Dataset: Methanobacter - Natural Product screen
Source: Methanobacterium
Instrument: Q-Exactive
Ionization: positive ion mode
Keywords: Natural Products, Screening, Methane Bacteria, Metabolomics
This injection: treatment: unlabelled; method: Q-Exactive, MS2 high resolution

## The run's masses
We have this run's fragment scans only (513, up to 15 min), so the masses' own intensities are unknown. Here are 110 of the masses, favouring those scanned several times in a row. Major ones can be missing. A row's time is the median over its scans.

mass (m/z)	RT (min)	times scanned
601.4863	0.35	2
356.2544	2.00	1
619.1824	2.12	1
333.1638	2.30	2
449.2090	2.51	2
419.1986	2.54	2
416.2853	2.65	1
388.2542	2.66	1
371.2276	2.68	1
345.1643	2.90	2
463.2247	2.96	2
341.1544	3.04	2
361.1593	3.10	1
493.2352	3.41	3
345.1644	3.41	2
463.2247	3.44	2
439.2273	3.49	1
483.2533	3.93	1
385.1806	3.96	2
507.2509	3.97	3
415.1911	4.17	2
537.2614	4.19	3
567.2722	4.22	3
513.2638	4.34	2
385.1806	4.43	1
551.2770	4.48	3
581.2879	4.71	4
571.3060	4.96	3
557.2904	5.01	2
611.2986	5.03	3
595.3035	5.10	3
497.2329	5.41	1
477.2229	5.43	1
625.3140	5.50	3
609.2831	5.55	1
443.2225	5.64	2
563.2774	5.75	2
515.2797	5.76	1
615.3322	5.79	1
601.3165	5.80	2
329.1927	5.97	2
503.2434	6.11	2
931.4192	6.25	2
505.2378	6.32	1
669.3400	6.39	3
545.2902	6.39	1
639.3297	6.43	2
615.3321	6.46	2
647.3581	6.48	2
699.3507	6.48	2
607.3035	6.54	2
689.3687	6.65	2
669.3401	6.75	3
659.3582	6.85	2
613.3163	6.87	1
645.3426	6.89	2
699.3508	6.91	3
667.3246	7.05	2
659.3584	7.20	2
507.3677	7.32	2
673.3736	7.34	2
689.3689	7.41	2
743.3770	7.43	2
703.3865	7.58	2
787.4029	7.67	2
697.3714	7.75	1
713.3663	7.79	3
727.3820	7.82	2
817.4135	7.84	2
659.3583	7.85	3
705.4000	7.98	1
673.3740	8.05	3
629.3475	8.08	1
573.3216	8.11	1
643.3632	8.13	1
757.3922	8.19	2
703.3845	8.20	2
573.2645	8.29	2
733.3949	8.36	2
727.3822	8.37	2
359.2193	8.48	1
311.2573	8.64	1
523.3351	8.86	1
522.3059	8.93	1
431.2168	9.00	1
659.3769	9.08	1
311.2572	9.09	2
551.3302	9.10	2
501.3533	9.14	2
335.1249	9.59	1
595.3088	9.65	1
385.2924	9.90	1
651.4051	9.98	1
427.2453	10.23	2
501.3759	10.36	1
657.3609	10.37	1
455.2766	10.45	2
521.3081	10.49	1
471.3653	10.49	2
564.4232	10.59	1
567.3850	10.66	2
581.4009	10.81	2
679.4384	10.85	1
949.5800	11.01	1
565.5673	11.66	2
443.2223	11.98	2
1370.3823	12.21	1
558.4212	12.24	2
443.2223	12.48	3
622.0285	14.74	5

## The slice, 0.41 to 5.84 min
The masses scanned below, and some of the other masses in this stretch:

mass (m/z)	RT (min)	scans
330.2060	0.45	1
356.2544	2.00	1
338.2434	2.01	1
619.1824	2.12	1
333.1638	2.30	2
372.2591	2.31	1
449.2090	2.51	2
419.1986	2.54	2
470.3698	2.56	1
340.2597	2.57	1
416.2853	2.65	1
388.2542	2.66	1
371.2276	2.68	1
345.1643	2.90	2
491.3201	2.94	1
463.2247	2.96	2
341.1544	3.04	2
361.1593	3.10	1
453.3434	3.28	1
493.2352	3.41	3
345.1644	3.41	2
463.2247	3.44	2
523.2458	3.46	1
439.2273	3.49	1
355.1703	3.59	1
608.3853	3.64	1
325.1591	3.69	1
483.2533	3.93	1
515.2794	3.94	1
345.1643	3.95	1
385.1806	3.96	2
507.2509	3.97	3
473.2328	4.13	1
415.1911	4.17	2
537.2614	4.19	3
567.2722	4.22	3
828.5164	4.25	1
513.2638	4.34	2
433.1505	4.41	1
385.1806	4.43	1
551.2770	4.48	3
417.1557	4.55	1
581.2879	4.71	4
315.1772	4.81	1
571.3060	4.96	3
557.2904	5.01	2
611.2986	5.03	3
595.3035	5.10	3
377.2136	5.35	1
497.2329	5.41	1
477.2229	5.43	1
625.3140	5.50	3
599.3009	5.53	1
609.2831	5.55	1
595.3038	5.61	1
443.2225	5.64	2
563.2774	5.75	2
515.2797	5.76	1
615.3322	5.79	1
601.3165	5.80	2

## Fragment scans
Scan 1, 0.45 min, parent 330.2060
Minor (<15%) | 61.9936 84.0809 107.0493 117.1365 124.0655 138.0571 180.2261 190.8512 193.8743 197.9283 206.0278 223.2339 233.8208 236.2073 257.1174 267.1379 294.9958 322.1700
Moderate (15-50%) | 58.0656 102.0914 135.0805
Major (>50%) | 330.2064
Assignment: C20H28NO3+; most likely C20H27NO3 as [M+H]+. No structure assigned. Class: Benzene and substituted derivatives.
Peak formulas, by exact mass: 330.2064: C20H28NO3+ precursor; 267.1379: C18H19O2+; 135.0805: C9H11O+; 102.0914: C5H12NO+; 84.0809: C5H10N+; 58.0656: C3H8N+
Possible structures for C20H27NO3 [M+H]+ (probability): CN(C)CC(O)COc1ccc(C(C)(C)c2ccc(O)cc2)cc1 (0.48); COc1cccc(CCc2ccccc2OCC(O)CN(C)C)c1 (0.20); something else (0.32)

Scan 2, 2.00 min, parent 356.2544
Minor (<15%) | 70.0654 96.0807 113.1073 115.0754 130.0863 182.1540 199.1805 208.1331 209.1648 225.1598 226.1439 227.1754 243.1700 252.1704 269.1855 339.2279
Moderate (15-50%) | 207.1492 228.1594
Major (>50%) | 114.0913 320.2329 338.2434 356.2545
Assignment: C18H34N3O4+; most likely C18H33N3O4 as [M+H]+. No structure assigned.
Peak formulas, by exact mass: 356.2545: C18H34N3O4+ precursor; 339.2279: C18H31N2O4+ loss of NH3; 338.2434: C18H32N3O3+ loss of H2O; 320.2329: C18H30N3O2+ loss of 2 H2O; 269.1855: C14H25N2O3+ loss of C4H9NO; 252.1704: C13H22N3O2+; 243.1700: C12H23N2O3+; 228.1594: C12H22NO3+; 227.1754: C12H23N2O2+; 226.1439: C12H20NO3+; 225.1598: C12H21N2O2+; 209.1648: C12H21N2O+; 208.1331: C12H18NO2+; 207.1492: C12H19N2O+; 199.1805: C11H23N2O+; 182.1540: C11H20NO+; 130.0863: C6H12NO2+; 115.0754: C6H11O2+; 114.0913: C6H12NO+; 113.1073: C6H13N2+; 96.0807: C6H10N+; 70.0654: C4H8N+

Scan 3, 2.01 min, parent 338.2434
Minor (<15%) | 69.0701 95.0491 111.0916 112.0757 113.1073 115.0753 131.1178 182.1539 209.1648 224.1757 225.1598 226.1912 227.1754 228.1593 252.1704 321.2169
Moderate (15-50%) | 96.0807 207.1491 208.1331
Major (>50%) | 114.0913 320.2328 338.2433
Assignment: Appears at about the same time as scan 2, and the two masses fit one molecule, C18H33N3O4, as [M+H]+ there and [M+H-H2O]+ here. So this ion is probably C18H32N3O3+.
Peak formulas, by exact mass: 338.2433: C18H32N3O3+ precursor; 321.2169: C18H29N2O3+ loss of NH3; 320.2328: C18H30N3O2+ loss of H2O; 252.1704: C13H22N3O2+ loss of C5H10O; 228.1593: C12H22NO3+; 227.1754: C12H23N2O2+; 226.1912: C12H24N3O+; 225.1598: C12H21N2O2+; 224.1757: C12H22N3O+; 209.1648: C12H21N2O+; 208.1331: C12H18NO2+; 207.1491: C12H19N2O+; 131.1178: C6H15N2O+; 114.0913: C6H12NO+; 113.1073: C6H13N2+; 112.0757: C6H10NO+; 96.0807: C6H10N+; 95.0491: C6H7O+

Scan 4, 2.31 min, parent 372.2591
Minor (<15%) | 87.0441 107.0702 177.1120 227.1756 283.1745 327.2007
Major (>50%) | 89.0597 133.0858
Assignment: C16H38NO8+; most likely C16H34O8 as [M+NH4]+. No structure assigned. Class: Organooxygen compounds.
Peak formulas, by exact mass: 327.2007: C14H31O8+ loss of C2H7N; 177.1120: C8H17O4+; 133.0858: C6H13O3+; 89.0597: C4H9O2+
Possible structures for C16H34O8 [M+NH4]+ (probability): CCOCCOCCOCCOCCOCCOCCOCCO (0.20); something else (0.80)

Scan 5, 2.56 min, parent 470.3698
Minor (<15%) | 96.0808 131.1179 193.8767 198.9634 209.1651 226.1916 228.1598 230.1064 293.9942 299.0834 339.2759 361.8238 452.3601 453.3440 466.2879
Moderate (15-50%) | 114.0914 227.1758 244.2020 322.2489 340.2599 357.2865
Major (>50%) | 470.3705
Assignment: The ion is C24H48N5O4+. Class: Carboxylic acids and derivatives.
Peak formulas, by exact mass: 470.3705: C24H48N5O4+ precursor; 453.3440: C24H45N4O4+ loss of NH3; 452.3601: C24H46N5O3+ loss of H2O; 357.2865: C18H37N4O3+; 340.2599: C18H34N3O3+; 339.2759: C18H35N4O2+; 322.2489: C18H32N3O2+; 244.2020: C12H26N3O2+; 228.1598: C12H22NO3+; 227.1758: C12H23N2O2+; 226.1916: C12H24N3O+; 209.1651: C12H21N2O+; 131.1179: C6H15N2O+; 114.0914: C6H12NO+; 96.0808: C6H10N+

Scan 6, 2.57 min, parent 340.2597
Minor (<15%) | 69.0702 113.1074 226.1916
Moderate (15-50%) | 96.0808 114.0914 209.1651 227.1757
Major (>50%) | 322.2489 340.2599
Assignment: The ion is C18H34N3O3+. Class: Lactams.
Peak formulas, by exact mass: 340.2599: C18H34N3O3+ precursor; 322.2489: C18H32N3O2+ loss of H2O; 227.1757: C12H23N2O2+; 226.1916: C12H24N3O+; 209.1651: C12H21N2O+; 114.0914: C6H12NO+; 113.1074: C6H13N2+; 96.0808: C6H10N+

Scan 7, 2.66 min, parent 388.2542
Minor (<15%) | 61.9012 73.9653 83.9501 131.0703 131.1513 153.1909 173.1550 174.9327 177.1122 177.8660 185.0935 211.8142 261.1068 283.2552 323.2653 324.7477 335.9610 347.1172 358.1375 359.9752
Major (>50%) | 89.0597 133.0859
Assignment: Low-mass fragments fit 89.0597 C4H9O2+. Often a marker: 89.0597 (polyethylene glycol unit); isomers are possible. Formula: undetermined. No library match.

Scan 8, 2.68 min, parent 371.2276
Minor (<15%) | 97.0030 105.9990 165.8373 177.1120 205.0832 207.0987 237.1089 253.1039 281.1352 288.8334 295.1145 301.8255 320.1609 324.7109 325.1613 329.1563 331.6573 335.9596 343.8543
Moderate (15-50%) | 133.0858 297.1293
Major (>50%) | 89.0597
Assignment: Best ion formula, uncertain: C16H35O9+.
Peak formulas, by exact mass: 177.1120: C8H17O4+; 133.0858: C6H13O3+; 89.0597: C4H9O2+

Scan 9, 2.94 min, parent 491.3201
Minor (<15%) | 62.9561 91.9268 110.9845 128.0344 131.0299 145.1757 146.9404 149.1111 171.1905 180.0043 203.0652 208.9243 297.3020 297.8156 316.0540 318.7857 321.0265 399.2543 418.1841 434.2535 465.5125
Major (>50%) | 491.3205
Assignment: Best ion formula, uncertain: C24H44N4NaO5+. Another ion of the same compound would help confirm this.

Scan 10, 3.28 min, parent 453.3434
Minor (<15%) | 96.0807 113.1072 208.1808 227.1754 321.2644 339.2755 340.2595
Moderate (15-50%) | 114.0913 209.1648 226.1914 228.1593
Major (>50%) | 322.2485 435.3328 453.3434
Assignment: The ion is C24H45N4O4+. Class: Lactams.
Peak formulas, by exact mass: 453.3434: C24H45N4O4+ precursor; 435.3328: C24H43N4O3+ loss of H2O; 340.2595: C18H34N3O3+; 339.2755: C18H35N4O2+; 322.2485: C18H32N3O2+; 228.1593: C12H22NO3+; 227.1754: C12H23N2O2+; 226.1914: C12H24N3O+; 209.1648: C12H21N2O+; 208.1808: C12H22N3+; 114.0913: C6H12NO+; 113.1072: C6H13N2+; 96.0807: C6H10N+

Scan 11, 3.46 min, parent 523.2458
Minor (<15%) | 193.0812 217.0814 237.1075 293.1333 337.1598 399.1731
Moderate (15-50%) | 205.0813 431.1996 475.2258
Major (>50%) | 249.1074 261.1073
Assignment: Candidate ion formulas, none certain: C26H39N2O7S+ 0.09. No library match.

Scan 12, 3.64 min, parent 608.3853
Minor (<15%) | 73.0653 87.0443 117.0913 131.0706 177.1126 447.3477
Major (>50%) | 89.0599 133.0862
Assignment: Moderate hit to HO-PEG13-OH, OCCOCCOCCOCCOCCOCCOCCOCCOCCOCCOCCOCCOCCO; C26H54O14 as [M+NH4]+. The formula is firmer than the structure.
Peak formulas, by exact mass: 177.1126: C8H17O4+; 133.0862: C6H13O3+; 117.0913: C6H13O2+; 89.0599: C4H9O2+; 87.0443: C4H7O2+; 73.0653: C4H9O+

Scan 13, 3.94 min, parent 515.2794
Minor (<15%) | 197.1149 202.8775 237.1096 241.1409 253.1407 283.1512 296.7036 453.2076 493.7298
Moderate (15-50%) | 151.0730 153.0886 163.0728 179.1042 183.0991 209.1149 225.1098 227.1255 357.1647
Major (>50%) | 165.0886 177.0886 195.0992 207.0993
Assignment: Formula: undetermined. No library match.

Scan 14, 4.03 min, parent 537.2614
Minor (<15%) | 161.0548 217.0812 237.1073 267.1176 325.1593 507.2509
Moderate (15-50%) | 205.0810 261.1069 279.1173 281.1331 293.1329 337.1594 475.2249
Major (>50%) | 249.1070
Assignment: Candidate ion formulas, none certain: C27H41N2O7S+ 0.08. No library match.

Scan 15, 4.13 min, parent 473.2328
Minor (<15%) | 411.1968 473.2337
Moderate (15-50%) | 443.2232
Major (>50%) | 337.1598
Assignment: Mass differences fit CH2O to 443.2232. Candidate ion formulas, none certain: C30H33O5+ 0.47; C21H38NaO10+ 0.15. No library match.

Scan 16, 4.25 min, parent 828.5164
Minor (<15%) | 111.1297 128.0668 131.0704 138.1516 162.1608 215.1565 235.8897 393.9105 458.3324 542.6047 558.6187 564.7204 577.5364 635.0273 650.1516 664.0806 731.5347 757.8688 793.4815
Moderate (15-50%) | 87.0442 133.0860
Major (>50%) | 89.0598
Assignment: [M+NH4]+ of C36H74O19, probably OCCOCCOCCOCCOCCOCCOCCOCCOCCOCCOCCOCCOCCOCCOCCOCCOCCOCCO.
Peak formulas, by exact mass: 793.4815: C36H73O18+ loss of H2O + NH3; 133.0860: C6H13O3+ (piece *CCOCCOCCO); 131.0704: C6H11O3+; 89.0598: C4H9O2+ (piece *CCOCCO); 87.0442: C4H7O2+
Possible structures for C36H74O19 [M+NH4]+ (probability): OCCOCCOCCOCCOCCOCCOCCOCCOCCOCCOCCOCCOCCOCCOCCOCCOCCOCCO (0.71); something else (0.29)

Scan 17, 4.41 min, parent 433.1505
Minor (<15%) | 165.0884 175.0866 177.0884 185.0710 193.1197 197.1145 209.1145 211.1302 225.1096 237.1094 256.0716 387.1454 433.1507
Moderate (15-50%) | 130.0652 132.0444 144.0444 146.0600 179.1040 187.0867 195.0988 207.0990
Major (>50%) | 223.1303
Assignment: Low-mass fragments fit 130.0652 C9H8N+. Often a marker: 130.0652 (indole methylene); isomers are possible. Candidate ion formulas, none certain: C23H21N4O5+ 0.45. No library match.

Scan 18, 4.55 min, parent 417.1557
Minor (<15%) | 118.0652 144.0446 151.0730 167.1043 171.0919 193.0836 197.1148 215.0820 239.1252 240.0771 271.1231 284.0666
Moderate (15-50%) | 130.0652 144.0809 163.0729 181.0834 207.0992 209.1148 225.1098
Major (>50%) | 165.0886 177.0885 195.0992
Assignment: C23H21N4O4+; most likely C23H20N4O4 as [M+H]+. No structure assigned. This scan alone may not settle the call.
Peak formulas, by exact mass: 284.0666: C14H10N3O4+; 271.1231: C19H15N2+; 215.0820: C12H11N2O2+; 195.0992: C9H13N3O2+•; 193.0836: C9H11N3O2+•; 181.0834: C8H11N3O2+•; 171.0919: C11H11N2+; 165.0886: C8H11N3O+•; 163.0729: C8H9N3O+•; 151.0730: C7H9N3O+•; 144.0809: C10H10N+; 144.0446: C9H6NO+; 130.0652: C9H8N+

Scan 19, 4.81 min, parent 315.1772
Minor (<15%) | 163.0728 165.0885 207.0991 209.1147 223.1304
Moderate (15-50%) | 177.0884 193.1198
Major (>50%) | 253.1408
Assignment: Formula: undetermined. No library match.

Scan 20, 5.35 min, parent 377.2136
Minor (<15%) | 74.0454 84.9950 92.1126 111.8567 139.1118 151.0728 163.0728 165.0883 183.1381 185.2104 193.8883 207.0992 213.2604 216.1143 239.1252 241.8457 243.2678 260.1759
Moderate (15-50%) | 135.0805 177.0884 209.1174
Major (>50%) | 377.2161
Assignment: Formula: undetermined. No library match.

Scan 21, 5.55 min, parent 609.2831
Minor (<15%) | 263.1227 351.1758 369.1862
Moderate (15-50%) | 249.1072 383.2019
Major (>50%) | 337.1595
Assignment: Candidate ion formulas, none certain: C26H45N2O14+ 0.12. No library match.

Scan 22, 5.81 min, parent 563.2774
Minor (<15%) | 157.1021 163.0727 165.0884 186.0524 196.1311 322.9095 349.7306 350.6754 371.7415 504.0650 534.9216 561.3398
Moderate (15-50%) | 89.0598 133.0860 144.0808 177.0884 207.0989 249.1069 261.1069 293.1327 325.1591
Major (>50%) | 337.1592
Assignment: Low-mass fragments fit 157.1021 C12H13+, 144.0808 C10H10N+, 89.0598 C4H9O2+. Often a marker: 89.0598 (polyethylene glycol unit); isomers are possible. Formula: undetermined. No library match.

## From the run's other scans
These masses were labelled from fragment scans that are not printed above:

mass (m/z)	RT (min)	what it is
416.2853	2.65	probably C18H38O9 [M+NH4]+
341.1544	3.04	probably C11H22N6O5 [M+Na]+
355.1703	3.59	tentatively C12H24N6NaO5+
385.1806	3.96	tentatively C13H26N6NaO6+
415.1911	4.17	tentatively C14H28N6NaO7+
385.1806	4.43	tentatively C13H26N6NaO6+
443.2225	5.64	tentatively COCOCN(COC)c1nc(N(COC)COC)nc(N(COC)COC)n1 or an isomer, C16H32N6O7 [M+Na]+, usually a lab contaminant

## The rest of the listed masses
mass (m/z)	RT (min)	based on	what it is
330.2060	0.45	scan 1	probably C20H27NO3 [M+H]+
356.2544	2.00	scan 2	probably C18H33N3O4 [M+H]+
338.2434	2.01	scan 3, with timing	probably [M+H-H2O]+ of the molecule that gives 356.2544 (C18H33N3O4)
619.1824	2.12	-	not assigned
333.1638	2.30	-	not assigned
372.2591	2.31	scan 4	probably C16H34O8 [M+NH4]+
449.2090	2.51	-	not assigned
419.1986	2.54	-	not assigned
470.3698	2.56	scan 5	C24H48N5O4+
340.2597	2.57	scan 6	C18H34N3O3+
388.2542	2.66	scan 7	not assigned
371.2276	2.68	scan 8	tentatively C16H35O9+
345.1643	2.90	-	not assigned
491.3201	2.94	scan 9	tentatively C24H44N4NaO5+
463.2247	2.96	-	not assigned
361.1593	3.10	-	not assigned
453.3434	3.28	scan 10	C24H45N4O4+
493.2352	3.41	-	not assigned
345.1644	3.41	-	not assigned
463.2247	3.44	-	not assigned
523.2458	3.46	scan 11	not assigned
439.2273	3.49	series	probably a PEG-type polymer or detergent, in a series 44.026 Da apart in neutral mass
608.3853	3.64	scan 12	tentatively HO-PEG13-OH or an isomer, C26H54O14 [M+NH4]+, usually a lab contaminant
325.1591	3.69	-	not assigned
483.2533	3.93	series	probably a PEG-type polymer or detergent, in a series 44.026 Da apart in neutral mass
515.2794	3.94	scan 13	not assigned
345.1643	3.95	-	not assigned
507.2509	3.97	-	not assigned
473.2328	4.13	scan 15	not assigned
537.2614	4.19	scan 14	not assigned
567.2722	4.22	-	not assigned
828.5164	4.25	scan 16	likely OCCOCCOCCOCCOCCOCCOCCOCCOCCOCCOCCOCCOCCOCCOCCOCCOCCOCCO, C36H74O19 [M+NH4]+, usually a lab contaminant
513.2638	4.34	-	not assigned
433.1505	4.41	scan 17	not assigned
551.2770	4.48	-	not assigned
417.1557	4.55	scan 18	probably C23H20N4O4 [M+H]+
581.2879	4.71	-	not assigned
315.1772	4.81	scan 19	not assigned
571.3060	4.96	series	probably a PEG-type polymer or detergent, in a series 44.026 Da apart in neutral mass
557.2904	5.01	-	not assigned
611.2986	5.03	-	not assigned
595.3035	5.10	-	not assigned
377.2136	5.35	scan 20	not assigned
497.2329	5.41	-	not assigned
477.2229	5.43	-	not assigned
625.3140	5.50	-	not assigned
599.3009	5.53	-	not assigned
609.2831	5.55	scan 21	not assigned
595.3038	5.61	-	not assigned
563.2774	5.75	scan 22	not assigned
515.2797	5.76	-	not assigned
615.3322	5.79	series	probably a PEG-type polymer or detergent, in a series 44.026 Da apart in neutral mass
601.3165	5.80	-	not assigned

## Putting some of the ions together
- At 2.00 min, 2 masses probably come from one molecule, C18H33N3O4: 356.2544 [M+H]+ and 338.2434 [M+H-H2O]+.